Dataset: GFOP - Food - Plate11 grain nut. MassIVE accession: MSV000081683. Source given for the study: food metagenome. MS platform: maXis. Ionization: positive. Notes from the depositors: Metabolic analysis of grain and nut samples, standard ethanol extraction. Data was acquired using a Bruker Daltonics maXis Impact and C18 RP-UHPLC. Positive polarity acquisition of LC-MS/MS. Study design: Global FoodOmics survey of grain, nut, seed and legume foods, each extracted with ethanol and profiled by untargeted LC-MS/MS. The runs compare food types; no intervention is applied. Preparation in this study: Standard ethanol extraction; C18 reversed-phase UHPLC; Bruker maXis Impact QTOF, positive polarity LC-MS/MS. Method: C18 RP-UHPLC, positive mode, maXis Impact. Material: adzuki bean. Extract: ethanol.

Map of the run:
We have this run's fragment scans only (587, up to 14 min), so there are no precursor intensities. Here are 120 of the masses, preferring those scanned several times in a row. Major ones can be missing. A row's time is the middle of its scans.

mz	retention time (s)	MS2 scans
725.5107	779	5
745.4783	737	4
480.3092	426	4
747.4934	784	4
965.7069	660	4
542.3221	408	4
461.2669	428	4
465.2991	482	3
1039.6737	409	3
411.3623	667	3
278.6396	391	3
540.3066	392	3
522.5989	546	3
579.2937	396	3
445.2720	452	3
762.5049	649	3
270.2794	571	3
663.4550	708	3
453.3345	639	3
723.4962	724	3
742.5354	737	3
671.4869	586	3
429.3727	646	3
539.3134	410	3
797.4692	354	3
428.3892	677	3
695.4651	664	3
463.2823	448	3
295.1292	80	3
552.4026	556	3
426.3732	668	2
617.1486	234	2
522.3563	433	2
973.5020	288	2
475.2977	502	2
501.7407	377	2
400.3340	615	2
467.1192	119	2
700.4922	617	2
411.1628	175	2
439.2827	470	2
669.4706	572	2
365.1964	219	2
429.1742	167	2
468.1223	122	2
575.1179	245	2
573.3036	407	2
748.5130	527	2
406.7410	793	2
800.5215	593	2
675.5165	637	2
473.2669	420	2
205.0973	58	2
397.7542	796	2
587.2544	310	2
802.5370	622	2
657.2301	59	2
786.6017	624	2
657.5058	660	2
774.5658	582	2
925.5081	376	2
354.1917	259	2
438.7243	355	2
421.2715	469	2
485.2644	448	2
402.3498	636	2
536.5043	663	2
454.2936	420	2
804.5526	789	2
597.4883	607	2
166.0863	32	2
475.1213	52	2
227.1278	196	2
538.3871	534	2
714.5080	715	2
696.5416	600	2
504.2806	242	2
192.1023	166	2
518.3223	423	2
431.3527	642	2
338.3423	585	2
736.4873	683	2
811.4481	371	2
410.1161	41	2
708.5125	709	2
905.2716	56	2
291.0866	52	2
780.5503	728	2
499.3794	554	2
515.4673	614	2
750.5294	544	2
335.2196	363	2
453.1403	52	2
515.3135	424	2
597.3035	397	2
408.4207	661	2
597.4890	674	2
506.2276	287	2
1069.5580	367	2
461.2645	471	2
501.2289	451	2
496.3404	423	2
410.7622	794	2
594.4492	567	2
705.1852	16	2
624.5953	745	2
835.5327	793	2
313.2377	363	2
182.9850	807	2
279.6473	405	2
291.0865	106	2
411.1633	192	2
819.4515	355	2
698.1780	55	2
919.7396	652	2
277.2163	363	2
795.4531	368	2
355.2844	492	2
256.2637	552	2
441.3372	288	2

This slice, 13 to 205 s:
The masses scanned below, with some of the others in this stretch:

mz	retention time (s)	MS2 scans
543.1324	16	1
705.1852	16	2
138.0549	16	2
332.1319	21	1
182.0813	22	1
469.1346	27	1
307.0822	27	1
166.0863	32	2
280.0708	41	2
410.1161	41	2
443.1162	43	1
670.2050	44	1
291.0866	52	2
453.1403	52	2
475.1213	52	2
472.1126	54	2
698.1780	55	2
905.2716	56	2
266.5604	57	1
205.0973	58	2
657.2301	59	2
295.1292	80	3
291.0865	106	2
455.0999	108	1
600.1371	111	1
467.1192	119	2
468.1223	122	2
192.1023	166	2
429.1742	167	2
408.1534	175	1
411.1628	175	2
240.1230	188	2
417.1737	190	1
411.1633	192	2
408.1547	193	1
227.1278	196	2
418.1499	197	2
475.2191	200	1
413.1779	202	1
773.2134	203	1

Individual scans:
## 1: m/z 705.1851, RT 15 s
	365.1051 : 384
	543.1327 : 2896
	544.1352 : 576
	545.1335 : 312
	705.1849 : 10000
Mass differences fit C6H10O5 to 543.1327. Ranked ion formulas (unconfirmed): C33H37O15S+, score 0.79. If right, neutral C33H36O15S, [M+H]+. If C33H37O15S+: fragments: 545.1335 C23H29O13S+, 365.1051 C18H21O6S+. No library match.

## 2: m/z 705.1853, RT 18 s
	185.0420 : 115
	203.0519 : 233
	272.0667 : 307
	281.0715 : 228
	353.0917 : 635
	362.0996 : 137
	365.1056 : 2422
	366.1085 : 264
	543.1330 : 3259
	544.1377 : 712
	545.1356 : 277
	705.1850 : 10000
Ion formula probably C27H38NaO20+. (p = 0.59).
Assigned peaks: m/z 203.0519 C6H12NaO6+; m/z 353.0917 C9H21O14+; m/z 365.1056 C12H22NaO11+; m/z 543.1330 C21H28NaO15+ (loss of C6H10O5); m/z 705.1850 C27H38NaO20+ (precursor)

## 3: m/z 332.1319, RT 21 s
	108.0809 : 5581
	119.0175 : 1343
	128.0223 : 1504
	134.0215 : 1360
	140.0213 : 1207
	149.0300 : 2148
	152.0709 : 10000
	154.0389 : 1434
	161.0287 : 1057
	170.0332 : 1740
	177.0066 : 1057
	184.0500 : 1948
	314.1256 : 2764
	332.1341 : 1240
By mass alone: 152.0709 C8H10NO2+, 108.0809 C7H10N+. Ranked ion formulas (unconfirmed): C18H22NO3S+, score 0.28. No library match.

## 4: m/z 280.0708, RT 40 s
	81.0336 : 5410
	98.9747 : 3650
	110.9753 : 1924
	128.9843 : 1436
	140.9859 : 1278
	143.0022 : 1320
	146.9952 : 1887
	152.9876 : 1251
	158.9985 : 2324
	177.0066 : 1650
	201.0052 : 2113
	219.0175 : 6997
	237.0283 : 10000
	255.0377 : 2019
Reads as metal adduct ion. (p = 0.58)

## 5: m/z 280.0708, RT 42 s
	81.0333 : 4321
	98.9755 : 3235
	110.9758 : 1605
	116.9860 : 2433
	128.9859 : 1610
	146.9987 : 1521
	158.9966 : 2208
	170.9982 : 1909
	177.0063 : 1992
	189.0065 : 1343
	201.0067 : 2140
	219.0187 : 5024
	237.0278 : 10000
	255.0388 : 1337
Reads as metal adduct ion. (p = 0.58)

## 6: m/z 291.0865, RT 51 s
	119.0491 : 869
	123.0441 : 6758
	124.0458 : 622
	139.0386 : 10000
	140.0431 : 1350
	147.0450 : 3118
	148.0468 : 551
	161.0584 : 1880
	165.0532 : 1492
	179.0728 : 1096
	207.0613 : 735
Ion formula probably C15H15O6+. The call may need more than this one scan. (p = 0.76).
Assigned peaks: m/z 119.0491 C8H7O+ (loss of C7H8O5); m/z 123.0441 C7H7O2+ (loss of C8H8O4); m/z 139.0386 C7H7O3+ (loss of C8H8O3); m/z 147.0450 C9H7O2+ (loss of C6H8O4)

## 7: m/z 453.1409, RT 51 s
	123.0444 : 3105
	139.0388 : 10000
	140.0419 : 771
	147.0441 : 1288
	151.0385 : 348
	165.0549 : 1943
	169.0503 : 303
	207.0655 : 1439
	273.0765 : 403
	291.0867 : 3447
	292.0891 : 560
[M+H]+ of C21H24O11; a weak lead is Catechin 7-O-glucopyranoside, OCC1OC(Oc2cc(O)c3c(c2)OC(c2ccc(O)c(O)c2)C(O)C3)C(O)C(O)C1O or something close to it. (p = 0.53).
Possible structures for C21H24O11 [M+H]+ (probability): 48% Catechin 7-O-glucopyranoside, OCC1OC(Oc2cc(O)c3c(c2)OC(c2ccc(O)c(O)c2)C(O)C3)C(O)C(O)C1O; 17% Catechin-5-O-glucoside, OCC1OC(Oc2cc(O)cc3c2CC(O)C(c2ccc(O)c(O)c2)O3)C(O)C(O)C1O; 7% Catechin 4'-O-glucopyranoside, OCC1OC(Oc2ccc(C3Oc4cc(O)cc(O)c4CC3O)cc2O)C(O)C(O)C1O; 5% Catechin 3'-glucoside, OCC1OC(Oc2cc(C3Oc4cc(O)cc(O)c4CC3O)ccc2O)C(O)C(O)C1O; 23% not listed
Assigned peaks: m/z 123.0444 C7H7O2+; m/z 139.0388 C7H7O3+; m/z 147.0441 C9H7O2+; m/z 165.0549 C9H9O3+; m/z 207.0655 C11H11O4+; m/z 273.0765 C15H13O5+ (loss of C6H12O6); m/z 291.0867 C15H15O6+ (loss of C6H10O5)

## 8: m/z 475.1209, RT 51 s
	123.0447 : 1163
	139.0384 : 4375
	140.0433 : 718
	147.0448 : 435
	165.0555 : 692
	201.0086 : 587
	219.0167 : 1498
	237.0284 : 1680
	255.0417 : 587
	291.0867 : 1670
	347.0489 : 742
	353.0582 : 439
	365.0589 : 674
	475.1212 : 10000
Elutes with scan 7, and together they fit one molecule, C21H24O11, as [M+H]+ there and [M+Na]+ here. [M+Na]+ of C21H24O11; a weak lead is Catechin 7-O-glucopyranoside, OCC1OC(Oc2cc(O)c3c(c2)OC(c2ccc(O)c(O)c2)C(O)C3)C(O)C(O)C1O or something close to it. A better scan would help confirm this. (p = 0.51).
Possible structures for C21H24O11 [M+Na]+ (probability): 25% Catechin 7-O-glucopyranoside, OCC1OC(Oc2cc(O)c3c(c2)OC(c2ccc(O)c(O)c2)C(O)C3)C(O)C(O)C1O; 11% Catechin-5-O-glucoside, OCC1OC(Oc2cc(O)cc3c2CC(O)C(c2ccc(O)c(O)c2)O3)C(O)C(O)C1O; 6% Catechin 3-O-glucose, OCC1OC(OC2Cc3c(O)cc(O)cc3OC2c2ccc(O)c(O)c2)C(O)C(O)C1O; 58% not listed
Assigned peaks: m/z 123.0447 C7H7O2+; m/z 139.0384 C7H7O3+; m/z 147.0448 C9H7O2+; m/z 165.0555 C9H9O3+; m/z 291.0867 C15H15O6+ (loss of C6H9NaO5); m/z 475.1212 C21H24NaO11+ (precursor)

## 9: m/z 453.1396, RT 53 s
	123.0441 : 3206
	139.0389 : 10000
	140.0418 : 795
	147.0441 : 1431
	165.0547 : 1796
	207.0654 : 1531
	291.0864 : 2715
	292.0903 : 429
[M+H]+ of C21H24O11; a weak lead is Catechin 7-O-glucopyranoside, OCC1OC(Oc2cc(O)c3c(c2)OC(c2ccc(O)c(O)c2)C(O)C3)C(O)C(O)C1O or something close to it. (p = 0.53).
Possible structures for C21H24O11 [M+H]+ (probability): 48% Catechin 7-O-glucopyranoside, OCC1OC(Oc2cc(O)c3c(c2)OC(c2ccc(O)c(O)c2)C(O)C3)C(O)C(O)C1O; 17% Catechin-5-O-glucoside, OCC1OC(Oc2cc(O)cc3c2CC(O)C(c2ccc(O)c(O)c2)O3)C(O)C(O)C1O; 7% Catechin 4'-O-glucopyranoside, OCC1OC(Oc2ccc(C3Oc4cc(O)cc(O)c4CC3O)cc2O)C(O)C(O)C1O; 5% Catechin 3'-glucoside, OCC1OC(Oc2cc(C3Oc4cc(O)cc(O)c4CC3O)ccc2O)C(O)C(O)C1O; 23% not listed
Assigned peaks: m/z 123.0441 C7H7O2+; m/z 139.0389 C7H7O3+; m/z 147.0441 C9H7O2+; m/z 165.0547 C9H9O3+; m/z 207.0654 C11H11O4+; m/z 291.0864 C15H15O6+ (loss of C6H10O5)

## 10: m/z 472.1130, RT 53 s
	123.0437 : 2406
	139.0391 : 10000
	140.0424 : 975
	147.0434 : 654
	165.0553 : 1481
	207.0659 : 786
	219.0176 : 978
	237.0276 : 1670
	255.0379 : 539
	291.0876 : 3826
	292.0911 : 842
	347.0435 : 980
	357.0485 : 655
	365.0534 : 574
By mass alone: 139.0391 C7H7O3+, 123.0437 C7H7O2+. Formula: undetermined. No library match.

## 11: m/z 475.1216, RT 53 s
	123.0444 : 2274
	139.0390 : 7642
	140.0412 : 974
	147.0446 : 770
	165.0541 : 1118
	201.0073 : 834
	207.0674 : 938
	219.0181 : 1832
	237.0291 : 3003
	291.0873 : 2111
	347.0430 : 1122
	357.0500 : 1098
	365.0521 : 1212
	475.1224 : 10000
Elutes with scan 7, and together they fit one molecule, C21H24O11, as [M+H]+ there and [M+Na]+ here. The ion is then C21H24NaO11+.

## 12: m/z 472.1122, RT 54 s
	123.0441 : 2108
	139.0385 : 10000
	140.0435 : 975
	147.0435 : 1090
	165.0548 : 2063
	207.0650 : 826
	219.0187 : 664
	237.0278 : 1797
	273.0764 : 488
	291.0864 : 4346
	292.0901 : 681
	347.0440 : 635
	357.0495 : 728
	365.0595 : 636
By mass alone: 139.0385 C7H7O3+, 123.0441 C7H7O2+. Formula: undetermined. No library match.

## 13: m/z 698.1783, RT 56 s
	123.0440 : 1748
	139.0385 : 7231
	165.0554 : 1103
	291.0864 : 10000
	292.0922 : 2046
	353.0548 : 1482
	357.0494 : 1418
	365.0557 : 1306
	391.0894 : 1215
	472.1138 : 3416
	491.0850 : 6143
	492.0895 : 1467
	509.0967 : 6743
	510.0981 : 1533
By mass alone: 139.0385 C7H7O3+, 123.0440 C7H7O2+. Formula: undetermined. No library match.

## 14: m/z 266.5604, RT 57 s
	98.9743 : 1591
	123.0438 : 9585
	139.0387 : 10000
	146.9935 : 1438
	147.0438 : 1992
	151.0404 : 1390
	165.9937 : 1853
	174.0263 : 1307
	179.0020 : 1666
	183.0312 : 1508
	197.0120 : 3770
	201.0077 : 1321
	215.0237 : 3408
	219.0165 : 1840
Formula: undetermined. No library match.

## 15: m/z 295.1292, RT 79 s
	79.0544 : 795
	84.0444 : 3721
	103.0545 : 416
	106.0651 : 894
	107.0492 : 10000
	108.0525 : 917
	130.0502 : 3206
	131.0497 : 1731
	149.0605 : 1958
[M+H]+ of C14H18N2O5; best candidate, uncertain: NC(CCC(=O)NC(CC(=O)O)c1ccccc1)C(=O)O. (p = 0.63).
Possible structures for C14H18N2O5 [M+H]+ (probability): 63% NC(CCC(=O)NC(CC(=O)O)c1ccccc1)C(=O)O; 8% Glutamylphenylalanine, NC(CCC(=O)NC(Cc1ccccc1)C(=O)O)C(=O)O; 29% not listed
Assigned peaks: m/z 79.0544 C6H7+; m/z 84.0444 C4H6NO+; m/z 103.0545 C8H7+ (loss of C6H12N2O5); m/z 106.0651 C7H8N+ (loss of C7H11NO5); m/z 107.0492 C7H7O+ (loss of C7H12N2O4); m/z 130.0502 C5H8NO3+ (loss of C9H11NO2); m/z 131.0497 C9H7O+ (loss of C5H12N2O4); m/z 149.0605 C9H9O2+ (loss of C5H10N2O3)

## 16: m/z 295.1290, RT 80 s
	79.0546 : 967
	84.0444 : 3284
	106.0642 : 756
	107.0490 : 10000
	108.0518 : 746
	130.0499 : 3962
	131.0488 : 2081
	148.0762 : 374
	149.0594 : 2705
[M+H]+ of C14H18N2O5; best candidate, uncertain: NC(CCC(=O)NC(CC(=O)O)c1ccccc1)C(=O)O. (p = 0.63).
Possible structures for C14H18N2O5 [M+H]+ (probability): 63% NC(CCC(=O)NC(CC(=O)O)c1ccccc1)C(=O)O; 8% Glutamylphenylalanine, NC(CCC(=O)NC(Cc1ccccc1)C(=O)O)C(=O)O; 29% not listed
Assigned peaks: m/z 79.0546 C6H7+; m/z 84.0444 C4H6NO+; m/z 106.0642 C7H8N+ (loss of C7H11NO5); m/z 107.0490 C7H7O+ (loss of C7H12N2O4); m/z 130.0499 C5H8NO3+ (loss of C9H11NO2); m/z 131.0488 C9H7O+ (loss of C5H12N2O4); m/z 149.0594 C9H9O2+ (loss of C5H10N2O3)

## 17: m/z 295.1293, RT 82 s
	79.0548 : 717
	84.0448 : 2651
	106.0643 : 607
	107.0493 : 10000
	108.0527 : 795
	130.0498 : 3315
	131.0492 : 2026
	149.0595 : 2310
[M+H]+ of C14H18N2O5; best candidate, uncertain: NC(CCC(=O)NC(CC(=O)O)c1ccccc1)C(=O)O. (p = 0.63).
Possible structures for C14H18N2O5 [M+H]+ (probability): 63% NC(CCC(=O)NC(CC(=O)O)c1ccccc1)C(=O)O; 8% Glutamylphenylalanine, NC(CCC(=O)NC(Cc1ccccc1)C(=O)O)C(=O)O; 29% not listed
Assigned peaks: m/z 79.0548 C6H7+; m/z 84.0448 C4H6NO+; m/z 106.0643 C7H8N+ (loss of C7H11NO5); m/z 107.0493 C7H7O+ (loss of C7H12N2O4); m/z 130.0498 C5H8NO3+ (loss of C9H11NO2); m/z 131.0492 C9H7O+ (loss of C5H12N2O4); m/z 149.0595 C9H9O2+ (loss of C5H10N2O3)

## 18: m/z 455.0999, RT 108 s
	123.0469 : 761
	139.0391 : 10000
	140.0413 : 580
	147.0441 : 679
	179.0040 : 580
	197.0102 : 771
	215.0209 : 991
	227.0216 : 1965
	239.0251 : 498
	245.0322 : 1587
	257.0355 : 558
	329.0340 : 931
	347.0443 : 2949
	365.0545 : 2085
By mass alone: 139.0391 C7H7O3+. Ranked ion formulas (unconfirmed): C19H20N4NaO6S+, score 0.24. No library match.

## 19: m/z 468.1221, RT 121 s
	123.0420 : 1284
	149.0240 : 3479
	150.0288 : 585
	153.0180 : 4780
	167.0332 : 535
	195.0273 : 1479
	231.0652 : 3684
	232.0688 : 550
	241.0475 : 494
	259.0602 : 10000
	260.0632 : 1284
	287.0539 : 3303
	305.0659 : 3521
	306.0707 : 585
[M+H]+ of C21H22O12; probably Taxifolin 7-glucoside, O=C1c2c(O)cc(OC3OC(CO)C(O)C(O)C3O)cc2OC(c2ccc(O)c(O)c2)C1O or a near isomer. What was isolated is the M+1 isotope of that ion. (p = 0.89)

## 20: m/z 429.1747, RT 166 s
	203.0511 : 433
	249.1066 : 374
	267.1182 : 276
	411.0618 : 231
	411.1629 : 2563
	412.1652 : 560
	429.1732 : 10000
Ion formula probably C18H30NaO10+. A better scan would help confirm this. (p = 0.76).
Assigned peaks: m/z 411.1629 C18H28NaO9+ (loss of H2O); m/z 429.1732 C18H30NaO10+ (precursor)

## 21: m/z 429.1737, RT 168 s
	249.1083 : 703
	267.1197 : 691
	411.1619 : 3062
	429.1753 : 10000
Ion formula probably C18H30NaO10+. (p = 0.78).
Assigned peaks: m/z 267.1197 C12H20NaO5+ (loss of C6H10O5); m/z 411.1619 C18H28NaO9+ (loss of H2O); m/z 429.1753 C18H30NaO10+ (precursor)

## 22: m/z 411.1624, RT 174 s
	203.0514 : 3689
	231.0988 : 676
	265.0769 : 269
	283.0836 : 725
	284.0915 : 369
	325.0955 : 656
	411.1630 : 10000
Ion formula C18H28NaO9+; adduct and structure open. A better scan would help confirm this.

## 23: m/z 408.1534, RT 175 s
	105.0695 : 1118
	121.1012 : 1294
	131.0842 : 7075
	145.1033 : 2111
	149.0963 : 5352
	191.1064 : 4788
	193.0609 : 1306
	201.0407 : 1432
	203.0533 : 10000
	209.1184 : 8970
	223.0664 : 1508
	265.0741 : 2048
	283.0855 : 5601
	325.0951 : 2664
By mass alone: 149.0963 C10H13O+, 121.1012 C9H13+, 105.0695 C8H9+. Formula: undetermined. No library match.

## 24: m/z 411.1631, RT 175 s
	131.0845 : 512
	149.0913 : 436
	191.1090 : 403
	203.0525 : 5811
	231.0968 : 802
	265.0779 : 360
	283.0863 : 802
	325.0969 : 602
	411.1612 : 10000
C18H28NaO9+; most likely C18H28O9 as [M+Na]+. No structure assigned. A better scan would help confirm this. (p = 0.90).
Assigned peaks: m/z 131.0845 C10H11+; m/z 203.0525 C6H12NaO6+; m/z 411.1612 C18H28NaO9+ (precursor)

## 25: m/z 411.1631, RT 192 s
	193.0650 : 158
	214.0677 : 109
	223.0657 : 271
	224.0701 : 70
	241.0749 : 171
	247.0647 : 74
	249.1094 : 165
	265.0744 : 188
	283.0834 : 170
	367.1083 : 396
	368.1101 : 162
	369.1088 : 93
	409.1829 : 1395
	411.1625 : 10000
Ion formula probably C18H28NaO9+. A better scan would help confirm this.

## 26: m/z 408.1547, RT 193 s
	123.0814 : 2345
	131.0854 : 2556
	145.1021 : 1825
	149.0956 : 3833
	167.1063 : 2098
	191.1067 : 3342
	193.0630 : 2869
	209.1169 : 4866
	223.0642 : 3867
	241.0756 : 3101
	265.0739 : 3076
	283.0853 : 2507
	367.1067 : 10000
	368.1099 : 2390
By mass alone: 149.0956 C10H13O+, 131.0854 C10H11+. Formula: undetermined. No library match.

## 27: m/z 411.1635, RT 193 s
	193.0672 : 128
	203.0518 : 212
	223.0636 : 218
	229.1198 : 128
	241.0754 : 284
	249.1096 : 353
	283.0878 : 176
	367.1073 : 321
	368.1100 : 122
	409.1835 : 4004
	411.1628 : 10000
Ion formula probably C18H28NaO9+. A better scan would help confirm this.

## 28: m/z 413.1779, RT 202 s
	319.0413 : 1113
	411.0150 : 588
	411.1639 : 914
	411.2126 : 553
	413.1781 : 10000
Ion formula probably C18H30NaO9+. A better scan would help confirm this.

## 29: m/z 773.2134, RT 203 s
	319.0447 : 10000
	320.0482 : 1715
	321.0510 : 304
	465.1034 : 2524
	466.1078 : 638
[M+H]+ of C33H40O21; a weak lead is Myricetin 3-(2G-rhamnosylrutinoside), CC1OC(OCC2OC(Oc3c(-c4cc(O)c(O)c(O)c4)oc4cc(O)cc(O)c4c3=O)C(OC3OC(C)C(O)C(O)C3O)C(O)C2O)C(O)C(O)C1O or something close to it. (p = 0.52).
Assigned peaks: m/z 319.0447 C15H11O8+; m/z 465.1034 C21H21O12+

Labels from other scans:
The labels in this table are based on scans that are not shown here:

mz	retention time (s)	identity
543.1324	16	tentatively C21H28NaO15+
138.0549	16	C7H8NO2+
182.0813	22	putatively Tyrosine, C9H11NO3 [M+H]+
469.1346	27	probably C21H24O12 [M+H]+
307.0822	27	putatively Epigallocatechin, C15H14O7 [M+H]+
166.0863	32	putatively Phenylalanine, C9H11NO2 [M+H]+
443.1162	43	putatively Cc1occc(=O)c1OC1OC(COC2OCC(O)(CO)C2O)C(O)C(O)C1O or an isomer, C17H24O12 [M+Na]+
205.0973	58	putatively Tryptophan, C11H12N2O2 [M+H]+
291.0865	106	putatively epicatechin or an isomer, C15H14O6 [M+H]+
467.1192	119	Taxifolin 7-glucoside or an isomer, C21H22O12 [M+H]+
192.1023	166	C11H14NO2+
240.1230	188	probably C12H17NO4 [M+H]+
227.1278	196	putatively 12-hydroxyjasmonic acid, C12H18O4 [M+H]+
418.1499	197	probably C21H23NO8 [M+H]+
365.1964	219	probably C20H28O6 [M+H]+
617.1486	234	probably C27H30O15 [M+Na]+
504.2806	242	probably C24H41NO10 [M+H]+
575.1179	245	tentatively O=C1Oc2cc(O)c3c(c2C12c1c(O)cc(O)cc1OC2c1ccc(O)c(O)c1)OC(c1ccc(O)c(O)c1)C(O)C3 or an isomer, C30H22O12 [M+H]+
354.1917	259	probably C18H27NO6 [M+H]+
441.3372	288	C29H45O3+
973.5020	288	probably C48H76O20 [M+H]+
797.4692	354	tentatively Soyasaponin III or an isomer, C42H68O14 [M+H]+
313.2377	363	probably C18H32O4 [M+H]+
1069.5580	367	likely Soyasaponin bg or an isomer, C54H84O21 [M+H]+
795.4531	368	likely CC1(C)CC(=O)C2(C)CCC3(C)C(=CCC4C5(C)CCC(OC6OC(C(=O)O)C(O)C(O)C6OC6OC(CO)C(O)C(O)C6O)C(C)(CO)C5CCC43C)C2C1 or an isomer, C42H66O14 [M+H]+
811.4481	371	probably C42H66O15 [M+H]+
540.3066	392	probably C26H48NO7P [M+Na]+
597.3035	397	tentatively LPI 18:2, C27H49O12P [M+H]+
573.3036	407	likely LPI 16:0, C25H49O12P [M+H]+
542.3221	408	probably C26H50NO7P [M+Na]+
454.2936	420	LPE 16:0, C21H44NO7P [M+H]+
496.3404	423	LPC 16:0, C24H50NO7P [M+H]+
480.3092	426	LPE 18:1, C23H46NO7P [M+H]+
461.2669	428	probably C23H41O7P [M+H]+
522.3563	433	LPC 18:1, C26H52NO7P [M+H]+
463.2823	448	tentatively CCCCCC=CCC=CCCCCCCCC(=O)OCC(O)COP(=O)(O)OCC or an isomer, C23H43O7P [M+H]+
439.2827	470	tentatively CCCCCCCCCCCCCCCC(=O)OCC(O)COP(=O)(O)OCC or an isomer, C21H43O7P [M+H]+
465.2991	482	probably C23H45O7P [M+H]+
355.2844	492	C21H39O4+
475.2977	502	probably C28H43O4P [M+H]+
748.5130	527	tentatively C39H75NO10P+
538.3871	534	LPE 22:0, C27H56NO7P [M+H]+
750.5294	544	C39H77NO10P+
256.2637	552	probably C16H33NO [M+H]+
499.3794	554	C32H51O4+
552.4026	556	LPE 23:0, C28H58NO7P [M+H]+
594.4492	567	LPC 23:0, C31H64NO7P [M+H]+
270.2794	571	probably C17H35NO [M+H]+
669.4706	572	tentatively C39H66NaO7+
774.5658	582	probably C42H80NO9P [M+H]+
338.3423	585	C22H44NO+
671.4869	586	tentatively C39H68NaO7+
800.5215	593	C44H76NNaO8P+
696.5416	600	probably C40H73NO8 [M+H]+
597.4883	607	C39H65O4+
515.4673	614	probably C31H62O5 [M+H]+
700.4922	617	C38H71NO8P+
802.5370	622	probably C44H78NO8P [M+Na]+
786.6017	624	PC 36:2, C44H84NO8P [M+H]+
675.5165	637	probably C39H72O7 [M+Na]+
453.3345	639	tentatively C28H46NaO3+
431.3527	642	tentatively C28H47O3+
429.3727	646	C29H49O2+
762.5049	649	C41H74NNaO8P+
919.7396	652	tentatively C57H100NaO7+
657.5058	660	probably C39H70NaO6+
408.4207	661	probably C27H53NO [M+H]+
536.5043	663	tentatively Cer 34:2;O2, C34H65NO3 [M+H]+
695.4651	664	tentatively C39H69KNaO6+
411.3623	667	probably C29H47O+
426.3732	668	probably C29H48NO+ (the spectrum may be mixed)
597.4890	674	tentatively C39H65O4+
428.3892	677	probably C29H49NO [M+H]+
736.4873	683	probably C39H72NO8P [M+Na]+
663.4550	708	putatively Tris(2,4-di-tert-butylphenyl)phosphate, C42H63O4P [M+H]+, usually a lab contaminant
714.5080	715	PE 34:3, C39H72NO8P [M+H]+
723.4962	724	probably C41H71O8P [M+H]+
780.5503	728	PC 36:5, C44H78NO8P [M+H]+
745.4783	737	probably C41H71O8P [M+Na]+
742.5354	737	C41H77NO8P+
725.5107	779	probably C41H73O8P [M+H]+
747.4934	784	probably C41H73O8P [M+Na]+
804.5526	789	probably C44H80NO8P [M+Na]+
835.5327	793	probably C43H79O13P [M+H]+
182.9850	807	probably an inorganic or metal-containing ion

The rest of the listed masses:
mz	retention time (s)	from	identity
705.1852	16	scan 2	tentatively C27H38NaO20+
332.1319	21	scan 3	unlabelled
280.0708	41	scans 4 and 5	probably a metal adduct ion
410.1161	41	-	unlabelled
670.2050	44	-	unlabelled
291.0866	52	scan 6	tentatively C15H15O6+
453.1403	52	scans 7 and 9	tentatively Catechin 7-O-glucopyranoside or an isomer, C21H24O11 [M+H]+
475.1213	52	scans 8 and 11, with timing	probably [M+Na]+ of the molecule that gives 453.1403 (tentatively Catechin 7-O-glucopyranoside or an isomer)
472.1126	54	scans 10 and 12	unlabelled
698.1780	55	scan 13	unlabelled
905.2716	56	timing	probably [2M+H]+ of the molecule that gives 453.1403 (tentatively Catechin 7-O-glucopyranoside or an isomer)
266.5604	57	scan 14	unlabelled
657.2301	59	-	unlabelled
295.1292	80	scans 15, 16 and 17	tentatively NC(CCC(=O)NC(CC(=O)O)c1ccccc1)C(=O)O, C14H18N2O5 [M+H]+
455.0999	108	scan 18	unlabelled
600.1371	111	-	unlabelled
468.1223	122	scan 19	perhaps an isotope peak of C21H23O12+
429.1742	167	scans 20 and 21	tentatively C18H30NaO10+
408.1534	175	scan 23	unlabelled
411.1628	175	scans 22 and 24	probably C18H28O9 [M+Na]+
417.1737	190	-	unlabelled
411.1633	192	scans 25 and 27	tentatively C18H28NaO9+
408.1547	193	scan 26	unlabelled
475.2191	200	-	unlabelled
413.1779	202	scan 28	tentatively C18H30NaO9+
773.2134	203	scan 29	tentatively Myricetin 3-(2G-rhamnosylrutinoside) or an isomer, C33H40O21 [M+H]+
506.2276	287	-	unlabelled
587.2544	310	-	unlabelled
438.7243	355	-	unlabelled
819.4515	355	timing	probably [M+Na]+ of the molecule that gives 797.4692 (tentatively Soyasaponin III or an isomer)
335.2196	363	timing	probably [M+Na]+ of the molecule that gives 313.2377 (C18H32O4)
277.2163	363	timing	probably [M+H-2H2O]+ of the molecule that gives 313.2377 (C18H32O4)
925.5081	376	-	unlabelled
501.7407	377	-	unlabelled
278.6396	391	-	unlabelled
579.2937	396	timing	probably [M+H-H2O]+ of the molecule that gives 597.3035 (tentatively LPI 18:2)
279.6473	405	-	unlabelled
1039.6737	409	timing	probably [2M+H]+ of the molecule that gives 542.3221 (C26H50NO7P)
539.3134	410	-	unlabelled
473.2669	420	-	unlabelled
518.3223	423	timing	probably [M+Na]+ of the molecule that gives 496.3404 (LPC 16:0)
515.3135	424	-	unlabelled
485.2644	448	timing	probably [M+Na]+ of the molecule that gives 463.2823 (tentatively CCCCCC=CCC=CCCCCCCCC(=O)OCC(O)COP(=O)(O)OCC or an isomer)
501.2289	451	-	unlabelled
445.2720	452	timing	probably [M+H-H2O]+ of the molecule that gives 463.2823 (tentatively CCCCCC=CCC=CCCCCCCCC(=O)OCC(O)COP(=O)(O)OCC or an isomer)
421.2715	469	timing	probably [M+H-H2O]+ of the molecule that gives 439.2827 (tentatively CCCCCCCCCCCCCCCC(=O)OCC(O)COP(=O)(O)OCC or an isomer)
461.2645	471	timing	probably [M+Na]+ of the molecule that gives 439.2827 (tentatively CCCCCCCCCCCCCCCC(=O)OCC(O)COP(=O)(O)OCC or an isomer)
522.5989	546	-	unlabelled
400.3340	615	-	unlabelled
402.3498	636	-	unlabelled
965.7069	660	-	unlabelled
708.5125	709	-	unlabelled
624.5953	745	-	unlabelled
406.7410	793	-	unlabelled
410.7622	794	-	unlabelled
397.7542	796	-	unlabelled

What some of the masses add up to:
- At 52 s, 3 masses probably come from one molecule, tentatively Catechin 7-O-glucopyranoside or an isomer (C21H24O11): 453.1403 [M+H]+, 475.1213 [M+Na]+ and 905.2716 [2M+H]+.
- At 354 s, 2 masses probably come from one molecule, tentatively Soyasaponin III or an isomer (C42H68O14): 797.4692 [M+H]+ and 819.4515 [M+Na]+.
- At 363 s, 3 masses probably come from one molecule, C18H32O4: 313.2377 [M+H]+, 335.2196 [M+Na]+ and 277.2163 [M+H-2H2O]+.
- At 397 s, 2 masses probably come from one molecule, tentatively LPI 18:2 (C27H49O12P): 597.3035 [M+H]+ and 579.2937 [M+H-H2O]+.
- At 408 s, 2 masses probably come from one molecule, C26H50NO7P: 542.3221 [M+Na]+ and 1039.6737 [2M+H]+.
- At 423 s, 2 masses probably come from one molecule, LPC 16:0 (C24H50NO7P): 496.3404 [M+H]+ and 518.3223 [M+Na]+.
- At 448 s, 3 masses probably come from one molecule, tentatively CCCCCC=CCC=CCCCCCCCC(=O)OCC(O)COP(=O)(O)OCC or an isomer (C23H43O7P): 463.2823 [M+H]+, 485.2644 [M+Na]+ and 445.2720 [M+H-H2O]+.
- At 470 s, 3 masses probably come from one molecule, tentatively CCCCCCCCCCCCCCCC(=O)OCC(O)COP(=O)(O)OCC or an isomer (C21H43O7P): 439.2827 [M+H]+, 461.2645 [M+Na]+ and 421.2715 [M+H-H2O]+.